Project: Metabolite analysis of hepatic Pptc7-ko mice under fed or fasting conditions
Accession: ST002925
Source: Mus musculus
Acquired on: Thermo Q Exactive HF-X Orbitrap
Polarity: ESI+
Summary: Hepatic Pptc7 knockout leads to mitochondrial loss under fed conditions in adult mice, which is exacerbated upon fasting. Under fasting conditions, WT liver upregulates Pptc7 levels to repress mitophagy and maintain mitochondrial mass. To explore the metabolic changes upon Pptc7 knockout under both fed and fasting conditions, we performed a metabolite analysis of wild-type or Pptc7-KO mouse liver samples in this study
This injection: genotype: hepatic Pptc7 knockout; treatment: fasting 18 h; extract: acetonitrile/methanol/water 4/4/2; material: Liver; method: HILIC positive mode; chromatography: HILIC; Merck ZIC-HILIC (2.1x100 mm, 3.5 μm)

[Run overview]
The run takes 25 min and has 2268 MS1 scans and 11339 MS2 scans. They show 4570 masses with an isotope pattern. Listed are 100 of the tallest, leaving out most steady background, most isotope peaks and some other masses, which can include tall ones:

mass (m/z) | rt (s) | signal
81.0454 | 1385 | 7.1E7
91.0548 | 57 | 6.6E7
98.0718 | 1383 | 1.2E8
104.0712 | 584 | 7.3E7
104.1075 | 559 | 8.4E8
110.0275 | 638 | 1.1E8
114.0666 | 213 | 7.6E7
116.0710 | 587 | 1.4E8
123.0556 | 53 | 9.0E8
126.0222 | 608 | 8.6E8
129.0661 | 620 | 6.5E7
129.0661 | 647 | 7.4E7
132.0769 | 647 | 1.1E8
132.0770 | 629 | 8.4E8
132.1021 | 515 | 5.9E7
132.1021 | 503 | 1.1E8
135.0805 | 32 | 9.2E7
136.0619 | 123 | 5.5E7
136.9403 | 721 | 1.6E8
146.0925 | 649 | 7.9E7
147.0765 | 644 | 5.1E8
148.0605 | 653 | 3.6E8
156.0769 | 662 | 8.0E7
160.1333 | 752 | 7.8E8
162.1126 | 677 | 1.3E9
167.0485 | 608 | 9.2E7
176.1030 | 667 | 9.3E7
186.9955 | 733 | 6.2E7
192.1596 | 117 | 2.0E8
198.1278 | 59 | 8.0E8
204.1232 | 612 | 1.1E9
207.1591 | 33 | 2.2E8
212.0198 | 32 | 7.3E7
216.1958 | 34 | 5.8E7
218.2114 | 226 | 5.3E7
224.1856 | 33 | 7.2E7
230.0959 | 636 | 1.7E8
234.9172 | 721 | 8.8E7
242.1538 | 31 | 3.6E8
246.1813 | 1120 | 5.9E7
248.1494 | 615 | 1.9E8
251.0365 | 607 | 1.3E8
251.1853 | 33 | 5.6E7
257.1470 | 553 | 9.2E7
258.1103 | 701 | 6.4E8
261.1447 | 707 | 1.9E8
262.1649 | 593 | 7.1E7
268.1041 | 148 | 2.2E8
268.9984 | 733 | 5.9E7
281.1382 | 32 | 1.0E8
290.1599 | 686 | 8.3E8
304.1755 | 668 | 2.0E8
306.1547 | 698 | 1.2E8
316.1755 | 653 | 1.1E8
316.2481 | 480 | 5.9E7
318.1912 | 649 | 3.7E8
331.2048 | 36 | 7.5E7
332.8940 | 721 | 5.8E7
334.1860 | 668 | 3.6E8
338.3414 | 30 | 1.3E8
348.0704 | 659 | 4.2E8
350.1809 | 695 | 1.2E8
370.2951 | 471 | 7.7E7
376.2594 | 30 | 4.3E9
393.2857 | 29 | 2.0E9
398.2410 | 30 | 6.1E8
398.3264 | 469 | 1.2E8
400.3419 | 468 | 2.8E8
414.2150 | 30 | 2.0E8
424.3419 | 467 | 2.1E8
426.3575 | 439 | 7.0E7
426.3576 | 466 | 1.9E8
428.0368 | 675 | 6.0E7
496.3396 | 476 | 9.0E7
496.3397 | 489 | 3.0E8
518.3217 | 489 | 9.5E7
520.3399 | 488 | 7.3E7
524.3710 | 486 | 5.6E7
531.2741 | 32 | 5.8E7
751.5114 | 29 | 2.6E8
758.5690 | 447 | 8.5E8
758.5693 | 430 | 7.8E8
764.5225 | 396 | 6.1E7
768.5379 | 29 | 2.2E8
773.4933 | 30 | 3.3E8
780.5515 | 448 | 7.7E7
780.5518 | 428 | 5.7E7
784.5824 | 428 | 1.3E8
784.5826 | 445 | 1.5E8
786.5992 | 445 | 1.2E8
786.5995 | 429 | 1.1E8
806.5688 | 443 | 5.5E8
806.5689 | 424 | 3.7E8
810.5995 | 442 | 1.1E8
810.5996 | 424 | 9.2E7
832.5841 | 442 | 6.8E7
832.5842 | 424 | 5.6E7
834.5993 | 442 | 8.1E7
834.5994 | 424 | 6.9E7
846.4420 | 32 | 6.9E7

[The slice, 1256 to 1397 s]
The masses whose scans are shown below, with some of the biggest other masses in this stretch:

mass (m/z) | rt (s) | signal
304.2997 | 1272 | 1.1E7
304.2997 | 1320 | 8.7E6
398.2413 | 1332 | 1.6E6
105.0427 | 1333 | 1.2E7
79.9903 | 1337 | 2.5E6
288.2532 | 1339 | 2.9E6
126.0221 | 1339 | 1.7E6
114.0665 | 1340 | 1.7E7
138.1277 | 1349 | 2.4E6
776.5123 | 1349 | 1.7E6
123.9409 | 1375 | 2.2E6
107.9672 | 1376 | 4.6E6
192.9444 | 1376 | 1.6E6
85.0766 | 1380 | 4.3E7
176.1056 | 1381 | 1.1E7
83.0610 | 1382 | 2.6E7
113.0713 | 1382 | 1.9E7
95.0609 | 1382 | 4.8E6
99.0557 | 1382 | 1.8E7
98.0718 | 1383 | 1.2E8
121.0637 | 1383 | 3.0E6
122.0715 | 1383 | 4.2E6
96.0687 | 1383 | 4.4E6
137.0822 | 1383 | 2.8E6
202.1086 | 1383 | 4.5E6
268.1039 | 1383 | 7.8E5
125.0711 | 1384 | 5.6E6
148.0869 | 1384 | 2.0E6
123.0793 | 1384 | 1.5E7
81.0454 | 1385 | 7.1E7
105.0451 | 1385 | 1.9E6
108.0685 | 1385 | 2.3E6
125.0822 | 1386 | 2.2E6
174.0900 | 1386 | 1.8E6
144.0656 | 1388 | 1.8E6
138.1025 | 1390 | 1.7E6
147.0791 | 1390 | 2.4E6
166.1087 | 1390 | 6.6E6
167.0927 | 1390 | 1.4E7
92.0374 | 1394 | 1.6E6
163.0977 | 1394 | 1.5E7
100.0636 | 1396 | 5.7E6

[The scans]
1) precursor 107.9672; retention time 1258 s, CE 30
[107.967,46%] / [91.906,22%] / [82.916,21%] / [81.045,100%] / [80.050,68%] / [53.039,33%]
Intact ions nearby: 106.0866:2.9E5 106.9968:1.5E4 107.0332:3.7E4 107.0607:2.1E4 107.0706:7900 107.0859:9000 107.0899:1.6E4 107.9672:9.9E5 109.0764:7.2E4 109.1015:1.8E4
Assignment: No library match. No confident formula.

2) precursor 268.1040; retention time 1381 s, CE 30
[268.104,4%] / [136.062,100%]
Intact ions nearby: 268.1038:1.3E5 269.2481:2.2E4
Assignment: [M+H]+ of C10H13N5O4, probably Adenosine, Nc1ncnc2c1ncn2C1OC(CO)C(O)C1O. This scan alone may not settle the call.
Peak formulas, by exact mass: 268.104 = precursor; 136.062 = C5H6N5+ protonated adenine
Chance of each structure for C10H13N5O4 [M+H]+: Adenosine, Nc1ncnc2c1ncn2C1OC(CO)C(O)C1O, p=0.70; something else, p=0.30

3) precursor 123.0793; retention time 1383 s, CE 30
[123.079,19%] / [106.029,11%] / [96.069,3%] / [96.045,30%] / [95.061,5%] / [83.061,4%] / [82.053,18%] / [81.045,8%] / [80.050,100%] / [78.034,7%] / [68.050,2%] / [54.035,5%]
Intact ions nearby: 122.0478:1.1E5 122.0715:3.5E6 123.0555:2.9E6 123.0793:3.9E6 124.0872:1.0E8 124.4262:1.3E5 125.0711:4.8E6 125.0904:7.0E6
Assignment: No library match. No confident formula. Small ions: 95.061 C5H7N2+, 81.045 C4H5N2+, 80.050 C5H6N+, 78.034 C5H4N+.

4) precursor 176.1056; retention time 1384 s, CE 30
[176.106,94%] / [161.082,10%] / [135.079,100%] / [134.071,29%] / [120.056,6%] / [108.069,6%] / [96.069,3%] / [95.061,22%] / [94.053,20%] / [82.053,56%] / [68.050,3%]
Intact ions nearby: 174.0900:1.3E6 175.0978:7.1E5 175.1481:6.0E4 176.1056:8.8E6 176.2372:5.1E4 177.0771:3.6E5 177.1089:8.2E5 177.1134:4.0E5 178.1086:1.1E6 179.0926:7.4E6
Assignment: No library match. No confident formula. Small ions: 161.082 C8H9N4+, 134.071 C7H8N3+, 120.056 C6H6N3+.

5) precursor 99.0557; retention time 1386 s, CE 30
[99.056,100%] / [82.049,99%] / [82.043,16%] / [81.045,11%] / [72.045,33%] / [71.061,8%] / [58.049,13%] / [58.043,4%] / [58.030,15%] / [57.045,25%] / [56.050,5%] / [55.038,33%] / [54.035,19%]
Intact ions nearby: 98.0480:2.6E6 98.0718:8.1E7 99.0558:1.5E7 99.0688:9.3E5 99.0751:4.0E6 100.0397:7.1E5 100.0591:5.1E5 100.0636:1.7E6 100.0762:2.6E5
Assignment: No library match. No confident formula. Neutral losses: H2O to 81.045, HCN to 72.045, C2H2O to 57.045, CH3NO to 54.035. Small ions: 81.045 C4H5N2+.

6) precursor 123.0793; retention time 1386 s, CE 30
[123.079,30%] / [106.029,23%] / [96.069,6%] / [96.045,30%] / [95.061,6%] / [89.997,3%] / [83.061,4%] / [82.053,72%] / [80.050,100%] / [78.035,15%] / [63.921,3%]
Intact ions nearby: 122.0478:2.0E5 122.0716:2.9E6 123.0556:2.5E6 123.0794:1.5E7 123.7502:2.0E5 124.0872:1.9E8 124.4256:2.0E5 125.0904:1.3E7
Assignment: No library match. No confident formula. Small ions: 95.061 C5H7N2+, 80.050 C5H6N+, 78.035 C5H4N+.

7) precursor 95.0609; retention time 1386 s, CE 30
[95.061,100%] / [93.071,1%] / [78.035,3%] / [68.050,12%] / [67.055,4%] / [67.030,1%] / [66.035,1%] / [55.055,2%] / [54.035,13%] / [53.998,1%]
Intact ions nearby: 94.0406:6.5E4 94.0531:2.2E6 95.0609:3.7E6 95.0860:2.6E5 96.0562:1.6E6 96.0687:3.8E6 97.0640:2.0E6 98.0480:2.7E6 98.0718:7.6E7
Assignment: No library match. No confident formula. Neutral losses: NH3 to 78.035, HCN to 68.050. Small ions: 78.035 C5H4N+.

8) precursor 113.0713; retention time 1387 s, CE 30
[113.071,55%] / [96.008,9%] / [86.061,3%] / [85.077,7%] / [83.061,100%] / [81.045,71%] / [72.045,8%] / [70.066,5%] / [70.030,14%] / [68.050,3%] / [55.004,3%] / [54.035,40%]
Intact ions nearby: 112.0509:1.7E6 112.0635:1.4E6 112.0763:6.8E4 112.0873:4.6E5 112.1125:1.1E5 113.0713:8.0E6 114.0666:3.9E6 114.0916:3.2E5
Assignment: Likely formula C5H8N2O ([M+H]+, ion C5H9N2O+).
Peak formulas, by exact mass: 113.071 = precursor; 85.077 = C4H9N2+ (loss of CO); 83.061 = C4H7N2+ (loss of CH2O); 81.045 = C4H5N2+ (loss of CH4O); 72.045 = C3H6NO+ (loss of C2H3N); 70.066 = C4H8N+ (loss of HNCO); 70.030 = C3H4NO+ (loss of C2H5N); 54.035 = C3H4N+ (loss of C2H5NO)
Chance of each structure for C5H8N2O [M+H]+: 4-(methoxymethyl)-1H-pyrazole, COCc1cn[nH]c1, p=0.07; 2-methoxy-1,2-dihydropyrazine, COC1C=NC=CN1, p=0.05; something else, p=0.88

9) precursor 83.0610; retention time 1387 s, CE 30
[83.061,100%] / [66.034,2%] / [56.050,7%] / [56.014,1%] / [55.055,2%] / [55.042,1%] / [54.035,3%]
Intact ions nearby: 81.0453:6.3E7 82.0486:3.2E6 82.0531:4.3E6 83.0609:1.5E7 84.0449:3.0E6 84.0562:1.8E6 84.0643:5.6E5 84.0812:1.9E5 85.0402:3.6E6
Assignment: Comes out with scan 8, whose fragments include this mass, so it may be a piece broken off in the ion source. Without that clue: Ion formula probably C4H7N2+.
Peak formulas, by exact mass: 83.061 = precursor; 66.034 = C4H4N+ (loss of NH3); 56.050 = C3H6N+ (loss of HCN); 54.035 = C3H4N+ (loss of CH3N)
Chance of each structure for C4H6N2 [M+H]+: Fomepizole, Cc1cn[nH]c1, p=0.31; propanimidoyl cyanide, CCC(=N)C#N, p=0.07; 4-methylimidazole, Cc1cnc[nH]1, p=0.06; 2-Methylimidazole, Cc1ncc[nH]1, p=0.05; something else, p=0.51

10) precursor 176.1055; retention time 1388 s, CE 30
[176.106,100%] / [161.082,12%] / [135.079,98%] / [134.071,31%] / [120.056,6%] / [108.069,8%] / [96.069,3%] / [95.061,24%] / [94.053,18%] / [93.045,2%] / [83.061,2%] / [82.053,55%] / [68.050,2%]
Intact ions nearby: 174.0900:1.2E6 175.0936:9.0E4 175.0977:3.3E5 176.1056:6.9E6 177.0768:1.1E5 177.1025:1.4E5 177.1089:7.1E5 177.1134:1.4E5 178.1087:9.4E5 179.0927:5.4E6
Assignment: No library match. No confident formula. Small ions: 161.082 C8H9N4+, 134.071 C7H8N3+, 120.056 C6H6N3+.

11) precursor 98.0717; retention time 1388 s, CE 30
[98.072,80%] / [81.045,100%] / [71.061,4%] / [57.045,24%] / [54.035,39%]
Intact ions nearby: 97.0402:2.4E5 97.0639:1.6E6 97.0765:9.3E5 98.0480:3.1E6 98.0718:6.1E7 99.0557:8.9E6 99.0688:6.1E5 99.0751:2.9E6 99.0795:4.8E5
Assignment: Likely formula C4H7N3 ([M+H]+, ion C4H8N3+).
Peak formulas, by exact mass: 98.072 = precursor; 81.045 = C4H5N2+ (loss of NH3); 57.045 = C2H5N2+ (loss of C2H3N); 54.035 = C3H4N+ (loss of CH4N2)

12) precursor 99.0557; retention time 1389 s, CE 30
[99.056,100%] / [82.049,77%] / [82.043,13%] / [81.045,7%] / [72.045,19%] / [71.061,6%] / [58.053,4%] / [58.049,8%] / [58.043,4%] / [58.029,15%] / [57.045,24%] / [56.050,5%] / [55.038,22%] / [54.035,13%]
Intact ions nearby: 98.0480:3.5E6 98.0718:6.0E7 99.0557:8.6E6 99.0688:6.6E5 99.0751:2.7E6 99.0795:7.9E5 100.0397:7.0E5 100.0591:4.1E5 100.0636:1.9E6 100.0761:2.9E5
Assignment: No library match. No confident formula. Neutral losses: HCN to 72.045, C2H2O to 57.045, CH3NO to 54.035. Small ions: 81.045 C4H5N2+, 72.045 C3H6NO+, 71.061 C3H7N2+.

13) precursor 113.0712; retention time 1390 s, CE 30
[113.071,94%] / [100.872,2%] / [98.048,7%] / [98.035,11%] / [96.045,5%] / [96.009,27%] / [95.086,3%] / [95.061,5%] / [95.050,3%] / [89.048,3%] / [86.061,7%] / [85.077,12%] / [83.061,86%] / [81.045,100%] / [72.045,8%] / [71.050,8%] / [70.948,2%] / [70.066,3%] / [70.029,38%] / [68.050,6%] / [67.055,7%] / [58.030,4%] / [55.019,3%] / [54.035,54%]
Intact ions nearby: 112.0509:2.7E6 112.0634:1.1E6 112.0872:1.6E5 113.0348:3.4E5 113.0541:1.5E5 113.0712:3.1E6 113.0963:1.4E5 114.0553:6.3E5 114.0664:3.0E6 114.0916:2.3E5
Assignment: Likely formula C5H8N2O ([M+H]+, ion C5H9N2O+).
Peak formulas, by exact mass: 113.071 = precursor; 96.045 = C5H6NO+ (loss of NH3); 95.061 = C5H7N2+ (loss of H2O); 86.061 = C4H8NO+ (loss of HCN); 85.077 = C4H9N2+ (loss of CO); 83.061 = C4H7N2+ (loss of CH2O); 81.045 = C4H5N2+ (loss of CH4O); 72.045 = C3H6NO+ (loss of C2H3N); 71.050 = C4H7O+ (loss of CH2N2); 70.029 = C3H4NO+ (loss of C2H5N); 68.050 = C4H6N+ (loss of CH3NO); 54.035 = C3H4N+ (loss of C2H5NO)
Chance of each structure for C5H8N2O [M+H]+: 4-(methoxymethyl)-1H-pyrazole, COCc1cn[nH]c1, p=0.07; 2-methoxy-1,2-dihydropyrazine, COC1C=NC=CN1, p=0.05; something else, p=0.88

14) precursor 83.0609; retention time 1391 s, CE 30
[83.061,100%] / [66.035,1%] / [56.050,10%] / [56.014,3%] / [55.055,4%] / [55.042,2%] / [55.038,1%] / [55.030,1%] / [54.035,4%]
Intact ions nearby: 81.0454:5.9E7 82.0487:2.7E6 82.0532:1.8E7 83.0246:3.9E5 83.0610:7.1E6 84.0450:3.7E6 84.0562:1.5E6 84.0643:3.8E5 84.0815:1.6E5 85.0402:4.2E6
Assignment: Elutes with scan 8, which has this ion among its fragments, so it may be a piece formed before the scan. Without that clue: Ion formula probably C4H7N2+.
Peak formulas, by exact mass: 83.061 = precursor; 66.035 = C4H4N+ (loss of NH3); 56.050 = C3H6N+ (loss of HCN); 55.030 = C2H3N2+ (loss of C2H4); 54.035 = C3H4N+ (loss of CH3N)
Chance of each structure for C4H6N2 [M+H]+: Fomepizole, Cc1cn[nH]c1, p=0.31; propanimidoyl cyanide, CCC(=N)C#N, p=0.07; 4-methylimidazole, Cc1cnc[nH]1, p=0.06; 2-Methylimidazole, Cc1ncc[nH]1, p=0.05; something else, p=0.51

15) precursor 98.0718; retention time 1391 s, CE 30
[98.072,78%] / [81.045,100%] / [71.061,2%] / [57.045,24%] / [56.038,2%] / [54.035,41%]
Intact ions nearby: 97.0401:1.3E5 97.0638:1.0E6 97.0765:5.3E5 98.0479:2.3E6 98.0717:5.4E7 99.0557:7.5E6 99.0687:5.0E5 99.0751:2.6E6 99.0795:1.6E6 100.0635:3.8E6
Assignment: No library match. No confident formula. Neutral losses: NH3 to 81.045. Small ions: 81.045 C4H5N2+.

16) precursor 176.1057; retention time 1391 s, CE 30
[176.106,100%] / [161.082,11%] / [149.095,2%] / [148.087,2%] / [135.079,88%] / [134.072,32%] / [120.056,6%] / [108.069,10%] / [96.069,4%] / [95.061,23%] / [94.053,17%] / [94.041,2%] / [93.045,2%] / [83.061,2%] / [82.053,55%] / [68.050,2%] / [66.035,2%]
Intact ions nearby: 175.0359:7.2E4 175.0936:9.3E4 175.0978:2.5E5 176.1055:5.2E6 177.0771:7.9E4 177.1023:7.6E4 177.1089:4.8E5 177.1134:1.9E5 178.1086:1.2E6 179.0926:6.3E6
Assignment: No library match. No confident formula. Small ions: 161.082 C8H9N4+, 134.072 C7H8N3+, 120.056 C6H6N3+.

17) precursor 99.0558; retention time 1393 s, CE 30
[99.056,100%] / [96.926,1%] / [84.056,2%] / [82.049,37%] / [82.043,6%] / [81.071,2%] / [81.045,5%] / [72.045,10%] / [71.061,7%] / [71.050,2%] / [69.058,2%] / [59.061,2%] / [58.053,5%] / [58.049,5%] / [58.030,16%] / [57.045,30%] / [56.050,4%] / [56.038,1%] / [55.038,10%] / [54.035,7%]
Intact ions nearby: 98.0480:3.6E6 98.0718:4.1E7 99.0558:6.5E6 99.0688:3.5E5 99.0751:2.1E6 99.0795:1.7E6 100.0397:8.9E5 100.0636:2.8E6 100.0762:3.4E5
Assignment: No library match. No confident formula. Neutral losses: HCN to 72.045, CO to 71.061, C2H2O to 57.045, CH3NO to 54.035. Small ions: 81.045 C4H5N2+, 71.061 C3H7N2+.

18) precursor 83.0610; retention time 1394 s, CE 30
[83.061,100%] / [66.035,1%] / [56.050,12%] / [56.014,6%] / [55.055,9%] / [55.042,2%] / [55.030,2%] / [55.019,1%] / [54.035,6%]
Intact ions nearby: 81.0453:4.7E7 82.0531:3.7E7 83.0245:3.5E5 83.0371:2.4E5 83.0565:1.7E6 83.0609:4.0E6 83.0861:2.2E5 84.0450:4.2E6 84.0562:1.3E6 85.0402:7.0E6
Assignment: Comes out with scan 8, whose fragments include this mass, so it may be a piece broken off in the ion source. Going by this scan only: Ion formula probably C4H7N2+.
Peak formulas, by exact mass: 83.061 = precursor; 66.035 = C4H4N+ (loss of NH3); 56.050 = C3H6N+ (loss of HCN); 55.030 = C2H3N2+ (loss of C2H4); 54.035 = C3H4N+ (loss of CH3N)
Chance of each structure for C4H6N2 [M+H]+: Fomepizole, Cc1cn[nH]c1, p=0.31; propanimidoyl cyanide, CCC(=N)C#N, p=0.07; 4-methylimidazole, Cc1cnc[nH]1, p=0.06; 2-Methylimidazole, Cc1ncc[nH]1, p=0.05; something else, p=0.51

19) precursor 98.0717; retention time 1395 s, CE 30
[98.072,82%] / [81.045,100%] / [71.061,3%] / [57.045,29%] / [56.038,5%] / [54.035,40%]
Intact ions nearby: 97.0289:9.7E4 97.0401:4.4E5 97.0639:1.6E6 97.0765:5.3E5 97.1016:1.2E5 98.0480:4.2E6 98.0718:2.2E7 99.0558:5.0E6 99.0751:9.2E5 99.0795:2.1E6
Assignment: Likely formula C4H7N3 ([M+H]+, ion C4H8N3+).
Peak formulas, by exact mass: 98.072 = precursor; 81.045 = C4H5N2+ (loss of NH3); 57.045 = C2H5N2+ (loss of C2H3N); 54.035 = C3H4N+ (loss of CH4N2)

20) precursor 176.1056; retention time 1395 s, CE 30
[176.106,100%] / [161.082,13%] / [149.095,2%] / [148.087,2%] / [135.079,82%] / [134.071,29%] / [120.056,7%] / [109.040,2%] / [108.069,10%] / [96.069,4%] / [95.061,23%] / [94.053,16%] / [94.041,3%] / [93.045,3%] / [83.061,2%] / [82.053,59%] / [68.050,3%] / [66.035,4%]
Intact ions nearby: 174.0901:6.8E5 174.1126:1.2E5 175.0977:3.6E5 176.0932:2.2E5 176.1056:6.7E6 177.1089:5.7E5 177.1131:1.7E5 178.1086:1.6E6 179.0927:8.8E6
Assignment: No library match. No confident formula. Small ions: 161.082 C8H9N4+, 134.071 C7H8N3+, 120.056 C6H6N3+.

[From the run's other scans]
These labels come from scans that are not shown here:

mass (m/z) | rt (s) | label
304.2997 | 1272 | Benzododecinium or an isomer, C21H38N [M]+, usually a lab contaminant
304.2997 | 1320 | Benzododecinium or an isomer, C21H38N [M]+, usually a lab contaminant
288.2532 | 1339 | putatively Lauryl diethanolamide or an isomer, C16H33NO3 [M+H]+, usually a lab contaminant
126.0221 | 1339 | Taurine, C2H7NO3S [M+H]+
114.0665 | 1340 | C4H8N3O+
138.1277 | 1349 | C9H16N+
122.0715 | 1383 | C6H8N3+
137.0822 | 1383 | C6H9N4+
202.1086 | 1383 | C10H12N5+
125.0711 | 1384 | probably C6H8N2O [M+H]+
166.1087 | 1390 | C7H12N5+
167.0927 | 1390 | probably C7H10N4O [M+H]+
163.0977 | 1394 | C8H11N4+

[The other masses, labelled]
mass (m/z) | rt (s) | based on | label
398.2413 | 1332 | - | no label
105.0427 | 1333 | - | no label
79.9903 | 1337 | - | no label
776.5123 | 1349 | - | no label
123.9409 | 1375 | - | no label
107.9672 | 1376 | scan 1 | no label
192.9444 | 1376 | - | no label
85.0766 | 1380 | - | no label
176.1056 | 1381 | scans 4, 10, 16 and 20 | no label
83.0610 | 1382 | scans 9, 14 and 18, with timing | C4H7N2+, probably an in-source fragment of the molecule that gives 113.0713 (C5H8N2O)
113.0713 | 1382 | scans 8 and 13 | probably C5H8N2O [M+H]+
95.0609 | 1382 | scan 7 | no label
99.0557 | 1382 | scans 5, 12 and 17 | no label
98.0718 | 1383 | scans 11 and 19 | probably C4H7N3 [M+H]+
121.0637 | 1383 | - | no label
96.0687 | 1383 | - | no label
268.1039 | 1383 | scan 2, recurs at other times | likely Adenosine, C10H13N5O4 [M+H]+ (perhaps background, or a peak's tail)
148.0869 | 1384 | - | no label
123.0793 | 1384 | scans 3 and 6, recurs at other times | no label (perhaps background, or a peak's tail)
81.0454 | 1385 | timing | probably [M+H-NH3]+ of the molecule that gives 98.0718 (C4H7N3)
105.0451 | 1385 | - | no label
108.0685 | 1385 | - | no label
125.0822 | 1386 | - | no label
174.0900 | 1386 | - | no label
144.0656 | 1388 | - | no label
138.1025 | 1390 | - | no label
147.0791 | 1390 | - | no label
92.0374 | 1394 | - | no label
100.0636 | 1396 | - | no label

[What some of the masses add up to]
- At 1382 s, 2 masses probably come from one molecule, C5H8N2O: 113.0713 [M+H]+ and 83.0610 fragment.
- At 1383 s, 2 masses probably come from one molecule, C4H7N3: 98.0718 [M+H]+ and 81.0454 [M+H-NH3]+.